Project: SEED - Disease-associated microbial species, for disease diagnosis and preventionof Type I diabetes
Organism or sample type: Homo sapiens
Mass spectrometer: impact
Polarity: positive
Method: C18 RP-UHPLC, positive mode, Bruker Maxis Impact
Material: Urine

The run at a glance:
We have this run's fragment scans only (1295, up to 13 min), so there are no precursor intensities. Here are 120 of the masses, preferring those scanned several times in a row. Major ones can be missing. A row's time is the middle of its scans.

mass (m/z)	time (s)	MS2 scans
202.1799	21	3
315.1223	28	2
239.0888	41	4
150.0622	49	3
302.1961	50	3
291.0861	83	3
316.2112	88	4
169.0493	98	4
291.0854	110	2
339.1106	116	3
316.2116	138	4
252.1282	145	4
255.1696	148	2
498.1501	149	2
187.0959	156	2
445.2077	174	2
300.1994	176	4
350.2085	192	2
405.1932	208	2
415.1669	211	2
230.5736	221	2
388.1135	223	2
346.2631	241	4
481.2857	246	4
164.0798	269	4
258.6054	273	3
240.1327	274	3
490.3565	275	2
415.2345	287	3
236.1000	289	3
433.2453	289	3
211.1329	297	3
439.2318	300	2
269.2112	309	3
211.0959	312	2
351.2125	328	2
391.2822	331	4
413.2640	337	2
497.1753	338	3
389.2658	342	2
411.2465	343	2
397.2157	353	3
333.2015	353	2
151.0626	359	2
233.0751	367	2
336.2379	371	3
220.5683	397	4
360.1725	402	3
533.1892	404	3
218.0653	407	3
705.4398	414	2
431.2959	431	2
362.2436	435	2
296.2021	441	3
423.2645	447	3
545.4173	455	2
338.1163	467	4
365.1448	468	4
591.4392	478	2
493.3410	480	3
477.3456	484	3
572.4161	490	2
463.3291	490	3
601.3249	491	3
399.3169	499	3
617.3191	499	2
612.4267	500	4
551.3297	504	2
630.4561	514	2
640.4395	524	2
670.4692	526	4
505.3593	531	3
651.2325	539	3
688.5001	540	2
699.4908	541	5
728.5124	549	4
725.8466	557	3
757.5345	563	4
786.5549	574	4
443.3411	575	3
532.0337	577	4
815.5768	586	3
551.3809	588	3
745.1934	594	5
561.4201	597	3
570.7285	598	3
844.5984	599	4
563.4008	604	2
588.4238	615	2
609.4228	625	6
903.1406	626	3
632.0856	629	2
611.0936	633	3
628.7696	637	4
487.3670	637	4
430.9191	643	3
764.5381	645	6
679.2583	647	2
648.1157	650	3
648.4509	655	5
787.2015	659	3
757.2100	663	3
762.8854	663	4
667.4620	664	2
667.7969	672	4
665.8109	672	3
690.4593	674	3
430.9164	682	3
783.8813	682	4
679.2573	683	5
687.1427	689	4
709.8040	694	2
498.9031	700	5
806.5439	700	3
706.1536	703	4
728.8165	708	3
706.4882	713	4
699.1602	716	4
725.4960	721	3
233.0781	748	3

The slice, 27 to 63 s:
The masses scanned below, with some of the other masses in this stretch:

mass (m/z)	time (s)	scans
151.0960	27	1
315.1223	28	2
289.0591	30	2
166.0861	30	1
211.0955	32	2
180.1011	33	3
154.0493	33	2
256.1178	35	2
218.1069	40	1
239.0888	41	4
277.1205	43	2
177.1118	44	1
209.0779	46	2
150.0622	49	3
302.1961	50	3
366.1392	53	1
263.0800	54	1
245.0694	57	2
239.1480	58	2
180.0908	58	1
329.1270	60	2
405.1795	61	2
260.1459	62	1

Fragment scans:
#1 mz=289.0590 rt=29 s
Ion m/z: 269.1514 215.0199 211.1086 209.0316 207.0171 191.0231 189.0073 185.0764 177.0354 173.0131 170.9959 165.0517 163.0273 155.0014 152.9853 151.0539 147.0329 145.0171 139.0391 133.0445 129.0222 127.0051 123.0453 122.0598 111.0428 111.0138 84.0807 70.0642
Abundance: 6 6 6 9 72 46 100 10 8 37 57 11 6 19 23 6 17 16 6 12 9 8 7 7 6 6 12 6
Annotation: Reads as metal adduct ion.

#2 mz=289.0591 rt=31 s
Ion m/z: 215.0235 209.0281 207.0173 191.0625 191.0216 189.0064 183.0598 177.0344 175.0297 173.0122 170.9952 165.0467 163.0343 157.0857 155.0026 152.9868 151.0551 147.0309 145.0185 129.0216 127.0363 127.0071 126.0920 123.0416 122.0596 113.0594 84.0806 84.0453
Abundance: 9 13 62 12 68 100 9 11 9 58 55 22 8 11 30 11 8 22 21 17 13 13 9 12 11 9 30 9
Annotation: Reads as metal adduct ion.

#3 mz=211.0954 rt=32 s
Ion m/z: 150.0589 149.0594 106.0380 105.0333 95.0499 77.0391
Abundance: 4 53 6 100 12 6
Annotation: [M+H]+ of C11H14O4; best candidate, uncertain: 2-(2-Hydroxyethoxy)ethyl benzoate, O=C(OCCOCCO)c1ccccc1. Likely class: Benzene and substituted derivatives. This scan alone may not settle the call.
Chance of each structure for C11H14O4 [M+H]+:
2-(2-Hydroxyethoxy)ethyl benzoate, O=C(OCCOCCO)c1ccccc1, p=65%
something else, p=35%
Assigned peaks:
77.0391 C6H5+ (loss of C5H10O4)
95.0499 C6H7O+ (loss of C5H8O3)
105.0333 C7H5O+ (loss of C4H10O3)
149.0594 C9H9O2+ (loss of C2H6O2)

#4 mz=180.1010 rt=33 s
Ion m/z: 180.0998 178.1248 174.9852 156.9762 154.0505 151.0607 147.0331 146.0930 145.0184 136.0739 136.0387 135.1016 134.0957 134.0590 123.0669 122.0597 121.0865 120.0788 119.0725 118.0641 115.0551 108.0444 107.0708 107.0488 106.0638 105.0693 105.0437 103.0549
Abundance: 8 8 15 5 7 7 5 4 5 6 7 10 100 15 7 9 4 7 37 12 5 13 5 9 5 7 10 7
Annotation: Likely formula C10H13NO2 ([M+H]+, ion C10H14NO2+).
Chance of each structure for C10H13NO2 [M+H]+:
fusaric acid, CCCCc1ccc(C(=O)O)nc1, p=20%
CC(N)(Cc1ccccc1)C(=O)O, p=6%
something else, p=74%
Assigned peaks:
103.0549 C8H7+ (loss of C2H7NO2)
105.0693 C8H9+ (loss of C2H5NO2)
106.0638 C7H8N+ (loss of C3H6O2)
107.0488 C7H7O+ (loss of C3H7NO)
108.0444 C6H6NO+ (loss of C4H8O)
115.0551 C9H7+
118.0641 C8H8N+ (loss of C2H6O2)
122.0597 C7H8NO+ (loss of C3H6O)
134.0590 C8H8NO+ (loss of C2H6O)
134.0957 C9H12N+ (loss of CH2O2)
136.0387 C7H6NO2+ (loss of C3H8)

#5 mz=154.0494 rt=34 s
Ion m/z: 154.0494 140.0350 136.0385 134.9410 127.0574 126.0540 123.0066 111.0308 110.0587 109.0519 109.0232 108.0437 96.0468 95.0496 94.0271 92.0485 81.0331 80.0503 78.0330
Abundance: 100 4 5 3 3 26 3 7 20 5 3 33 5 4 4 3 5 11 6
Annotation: Likely formula C7H7NO3 ([M+H]+, ion C7H8NO3+). Likely class: Pyridines and derivatives.
Chance of each structure for C7H7NO3 [M+H]+:
1-Methyl-6-oxo-1,6-dihydropyridine-3-carboxylic acid, Cn1cc(C(=O)O)ccc1=O, p=18%
something else, p=82%
Assigned peaks:
78.0330 C5H4N+ (loss of C2H4O3)
80.0503 C5H6N+ (loss of C2H2O3)
81.0331 C5H5O+ (loss of C2H3NO2)
92.0485 C6H6N+ (loss of CH2O3)
94.0271 C5H4NO+ (loss of C2H4O2)
95.0496 C6H7O+ (loss of CHNO2)
108.0437 C6H6NO+ (loss of CH2O2)
110.0587 C6H8NO+ (loss of CO2)
126.0540 C6H8NO2+ (loss of CO)
136.0385 C7H6NO2+ (loss of H2O)
140.0350 C6H6NO3+ (loss of CH2)
154.0494 precursor

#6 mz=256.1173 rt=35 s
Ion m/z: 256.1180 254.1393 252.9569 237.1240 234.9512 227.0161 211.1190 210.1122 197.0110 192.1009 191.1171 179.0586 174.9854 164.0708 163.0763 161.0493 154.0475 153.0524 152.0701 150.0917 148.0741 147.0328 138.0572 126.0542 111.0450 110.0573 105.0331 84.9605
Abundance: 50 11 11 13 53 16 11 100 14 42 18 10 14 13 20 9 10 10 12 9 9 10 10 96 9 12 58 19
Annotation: Tentative composition C12H18NO5+. This scan alone may not settle the call.
Assigned peaks:
105.0331 C7H5O+ (loss of C5H13NO4)
111.0450 C6H7O2+ (loss of C6H11NO3)
126.0542 C6H8NO2+ (loss of C6H10O3)
148.0741 C9H10NO+ (loss of C3H8O4)
150.0917 C9H12NO+ (loss of C3H6O4)
152.0701 C8H10NO2+ (loss of C4H8O3)
163.0763 C10H11O2+ (loss of C2H7NO3)
164.0708 C9H10NO2+ (loss of C3H8O3)
192.1009 C11H14NO2+ (loss of CH2O2 + H2O)
210.1122 C11H16NO3+ (loss of CH2O2)
256.1180 precursor

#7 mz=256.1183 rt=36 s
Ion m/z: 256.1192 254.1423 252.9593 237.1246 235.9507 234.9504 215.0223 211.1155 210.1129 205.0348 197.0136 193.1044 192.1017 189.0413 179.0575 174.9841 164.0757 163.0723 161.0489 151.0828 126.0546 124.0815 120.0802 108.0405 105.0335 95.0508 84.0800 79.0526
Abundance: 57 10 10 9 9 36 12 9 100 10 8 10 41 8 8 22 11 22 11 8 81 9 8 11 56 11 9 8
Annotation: Tentative composition C12H18NO5+.
Assigned peaks:
79.0526 C6H7+ (loss of C6H11NO5)
84.0800 C5H10N+ (loss of C7H8O5)
95.0508 C6H7O+ (loss of C6H11NO4)
105.0335 C7H5O+ (loss of C5H13NO4)
120.0802 C8H10N+ (loss of C4H8O5)
126.0546 C6H8NO2+ (loss of C6H10O3)
192.1017 C11H14NO2+ (loss of CH2O2 + H2O)
210.1129 C11H16NO3+ (loss of CH2O2)
256.1192 precursor

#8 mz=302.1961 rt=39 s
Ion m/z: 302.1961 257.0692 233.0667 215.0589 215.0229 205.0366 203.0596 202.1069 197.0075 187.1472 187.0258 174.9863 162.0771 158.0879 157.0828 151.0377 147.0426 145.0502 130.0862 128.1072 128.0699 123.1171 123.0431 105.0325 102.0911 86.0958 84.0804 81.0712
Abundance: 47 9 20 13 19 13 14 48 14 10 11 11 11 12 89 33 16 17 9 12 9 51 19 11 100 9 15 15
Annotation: Tentative composition C15H28NO5+.
Chance of each structure for C15H27NO5 [M+H]+:
CC1(C)CC(OC(=O)CCC(=O)O)CC(C)(C)N1CCO, p=10%
CCON1C(C)(C)CC(OC(=O)CCC(=O)O)CC1(C)C, p=5%
CC1(C)CC(O)CC(C)(C)N1CCOC(=O)CCC(=O)O, p=5%
something else, p=80%
Assigned peaks:
81.0712 C6H9+
84.0804 C5H10N+
86.0958 C5H12N+
102.0911 C5H12NO+
105.0325 C7H5O+
123.0431 C7H7O2+
123.1171 C9H15+ (loss of C6H13NO5)
128.0699 C6H10NO2+ (loss of C9H18O3)
128.1072 C7H14NO+ (loss of C8H14O4)
130.0862 C6H12NO2+ (loss of C9H16O3)
145.0502 C6H9O4+ (loss of C9H19NO)
147.0426 C9H7O2+
151.0377 C8H7O3+
162.0771 C6H12NO4+ (loss of C9H16O)
187.1472 C14H19+
202.1069 C9H16NO4+ (loss of C6H12O)
302.1961 precursor

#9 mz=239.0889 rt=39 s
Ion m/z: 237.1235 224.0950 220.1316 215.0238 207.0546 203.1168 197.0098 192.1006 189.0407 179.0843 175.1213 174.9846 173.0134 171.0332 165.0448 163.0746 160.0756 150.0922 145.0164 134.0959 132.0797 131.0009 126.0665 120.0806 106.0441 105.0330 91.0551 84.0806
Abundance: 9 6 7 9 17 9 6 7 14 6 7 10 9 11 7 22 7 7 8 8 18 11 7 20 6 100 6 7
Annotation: Fragments with one fitting formula: 84.0806 C5H10N+.

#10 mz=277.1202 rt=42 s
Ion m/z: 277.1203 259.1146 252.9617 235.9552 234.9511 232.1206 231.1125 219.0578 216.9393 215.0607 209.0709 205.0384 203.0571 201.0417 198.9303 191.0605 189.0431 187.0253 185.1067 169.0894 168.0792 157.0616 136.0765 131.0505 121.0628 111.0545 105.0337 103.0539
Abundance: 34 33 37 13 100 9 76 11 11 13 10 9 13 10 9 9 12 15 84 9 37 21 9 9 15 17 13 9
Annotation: Reads as metal adduct ion.

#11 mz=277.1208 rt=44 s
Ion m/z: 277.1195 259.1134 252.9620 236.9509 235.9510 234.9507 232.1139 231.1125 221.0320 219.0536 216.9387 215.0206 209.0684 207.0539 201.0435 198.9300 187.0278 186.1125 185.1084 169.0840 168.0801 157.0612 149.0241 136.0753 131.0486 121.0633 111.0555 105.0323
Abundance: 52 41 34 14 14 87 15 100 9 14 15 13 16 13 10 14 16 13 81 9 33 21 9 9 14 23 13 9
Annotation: Reads as metal adduct ion.

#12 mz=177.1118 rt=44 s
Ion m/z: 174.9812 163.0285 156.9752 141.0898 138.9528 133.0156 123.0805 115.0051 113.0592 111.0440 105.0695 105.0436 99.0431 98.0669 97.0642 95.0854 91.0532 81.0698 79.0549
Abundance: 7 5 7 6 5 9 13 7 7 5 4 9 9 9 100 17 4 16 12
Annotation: Likely formula C8H16O4 ([M+H]+, ion C8H17O4+).
Chance of each structure for C8H16O4 [M+H]+:
CC(O)C1(O)CCC(O)OC1C (in silico), p=14%
2,4,6-trimethyloxane-3,4,5-triol, CC1OC(C)C(O)C(C)(O)C1O, p=10%
something else, p=76%
Assigned peaks:
79.0549 C6H7+
81.0698 C6H9+
91.0532 C7H7+
95.0854 C7H11+
97.0642 C6H9O+
99.0431 C5H7O2+
105.0695 C8H9+
111.0440 C6H7O2+
113.0592 C6H9O2+
123.0805 C8H11O+ (loss of 3 H2O)
141.0898 C8H13O2+ (loss of 2 H2O)

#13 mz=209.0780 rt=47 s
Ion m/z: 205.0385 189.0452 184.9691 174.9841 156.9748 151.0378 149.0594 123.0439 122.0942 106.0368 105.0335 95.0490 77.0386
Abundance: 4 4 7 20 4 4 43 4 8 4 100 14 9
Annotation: Reads as inorganic or metal-containing ion. This scan alone may not settle the call.

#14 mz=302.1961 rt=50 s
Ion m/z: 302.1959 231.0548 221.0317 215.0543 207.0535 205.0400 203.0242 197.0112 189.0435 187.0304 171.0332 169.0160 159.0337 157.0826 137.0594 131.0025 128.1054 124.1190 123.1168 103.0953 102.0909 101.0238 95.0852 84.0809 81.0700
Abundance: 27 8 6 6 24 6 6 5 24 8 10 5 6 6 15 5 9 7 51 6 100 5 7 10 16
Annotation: Tentative composition C15H28NO5+.
Chance of each structure for C15H27NO5 [M+H]+:
CC1(C)CC(OC(=O)CCC(=O)O)CC(C)(C)N1CCO, p=14%
CCON1C(C)(C)CC(OC(=O)CCC(=O)O)CC1(C)C, p=8%
something else, p=78%
Assigned peaks:
81.0700 C6H9+
84.0809 C5H10N+
95.0852 C7H11+
101.0238 C4H5O3+
102.0909 C5H12NO+
123.1168 C9H15+ (loss of C6H13NO5)
128.1054 C7H14NO+ (loss of C8H14O4)
137.0594 C8H9O2+
302.1959 precursor

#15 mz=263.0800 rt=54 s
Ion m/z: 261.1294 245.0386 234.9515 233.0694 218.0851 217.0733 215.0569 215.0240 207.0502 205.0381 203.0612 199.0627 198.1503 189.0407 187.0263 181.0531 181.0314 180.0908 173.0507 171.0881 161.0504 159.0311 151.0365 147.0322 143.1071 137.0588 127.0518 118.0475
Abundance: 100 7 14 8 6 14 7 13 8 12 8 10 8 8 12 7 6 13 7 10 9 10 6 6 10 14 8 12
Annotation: Precursor loses CH2O2 to 217.0733, CH2O2 + H2O to 199.0627.

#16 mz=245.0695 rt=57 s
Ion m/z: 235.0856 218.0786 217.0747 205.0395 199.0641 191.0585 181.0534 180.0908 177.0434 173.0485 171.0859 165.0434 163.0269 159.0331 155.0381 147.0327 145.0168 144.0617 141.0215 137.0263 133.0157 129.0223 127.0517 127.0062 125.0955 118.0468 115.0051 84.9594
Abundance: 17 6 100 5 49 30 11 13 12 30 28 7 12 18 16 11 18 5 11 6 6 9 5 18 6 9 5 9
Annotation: Reads as metal adduct ion. This scan alone may not settle the call.

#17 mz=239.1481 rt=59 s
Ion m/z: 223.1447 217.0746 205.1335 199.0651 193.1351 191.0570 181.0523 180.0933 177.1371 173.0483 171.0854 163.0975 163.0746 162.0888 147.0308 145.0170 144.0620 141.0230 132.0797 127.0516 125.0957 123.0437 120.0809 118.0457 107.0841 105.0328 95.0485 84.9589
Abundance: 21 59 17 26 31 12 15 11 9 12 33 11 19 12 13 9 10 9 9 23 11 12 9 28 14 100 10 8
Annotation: Precursor loses C5H8 to 171.0854.

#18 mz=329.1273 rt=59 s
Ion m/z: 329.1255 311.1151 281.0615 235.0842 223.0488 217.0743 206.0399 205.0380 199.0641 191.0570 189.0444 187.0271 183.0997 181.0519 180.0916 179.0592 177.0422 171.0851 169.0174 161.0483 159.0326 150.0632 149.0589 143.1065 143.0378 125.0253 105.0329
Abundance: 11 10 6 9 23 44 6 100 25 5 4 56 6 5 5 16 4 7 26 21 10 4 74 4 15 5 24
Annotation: Reads as metal adduct ion.

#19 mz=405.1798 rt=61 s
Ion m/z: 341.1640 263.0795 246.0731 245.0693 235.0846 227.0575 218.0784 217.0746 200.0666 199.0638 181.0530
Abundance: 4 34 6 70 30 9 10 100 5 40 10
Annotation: Formula candidates: C19H25N4O6+ 0.09.

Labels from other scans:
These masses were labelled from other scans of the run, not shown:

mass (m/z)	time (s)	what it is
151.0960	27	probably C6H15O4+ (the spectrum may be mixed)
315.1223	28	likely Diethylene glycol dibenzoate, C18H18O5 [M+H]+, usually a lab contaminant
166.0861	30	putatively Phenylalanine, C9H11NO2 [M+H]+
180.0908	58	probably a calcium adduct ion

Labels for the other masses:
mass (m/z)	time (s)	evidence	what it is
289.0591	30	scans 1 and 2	probably a metal adduct ion
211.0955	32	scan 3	tentatively 2-(2-Hydroxyethoxy)ethyl benzoate, C11H14O4 [M+H]+, usually a lab contaminant
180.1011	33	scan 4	probably C10H13NO2 [M+H]+
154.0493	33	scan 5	probably C7H7NO3 [M+H]+
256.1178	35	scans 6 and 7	tentatively C12H18NO5+
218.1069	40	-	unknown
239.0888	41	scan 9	unknown
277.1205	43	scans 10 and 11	probably a metal adduct ion
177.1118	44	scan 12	probably C8H16O4 [M+H]+
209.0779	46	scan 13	probably an inorganic or metal-containing ion
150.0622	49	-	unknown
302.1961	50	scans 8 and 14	tentatively C15H28NO5+
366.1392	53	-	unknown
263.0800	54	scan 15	unknown
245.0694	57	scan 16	probably a metal adduct ion
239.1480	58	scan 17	unknown
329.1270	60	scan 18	probably a metal adduct ion
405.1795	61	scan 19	unknown
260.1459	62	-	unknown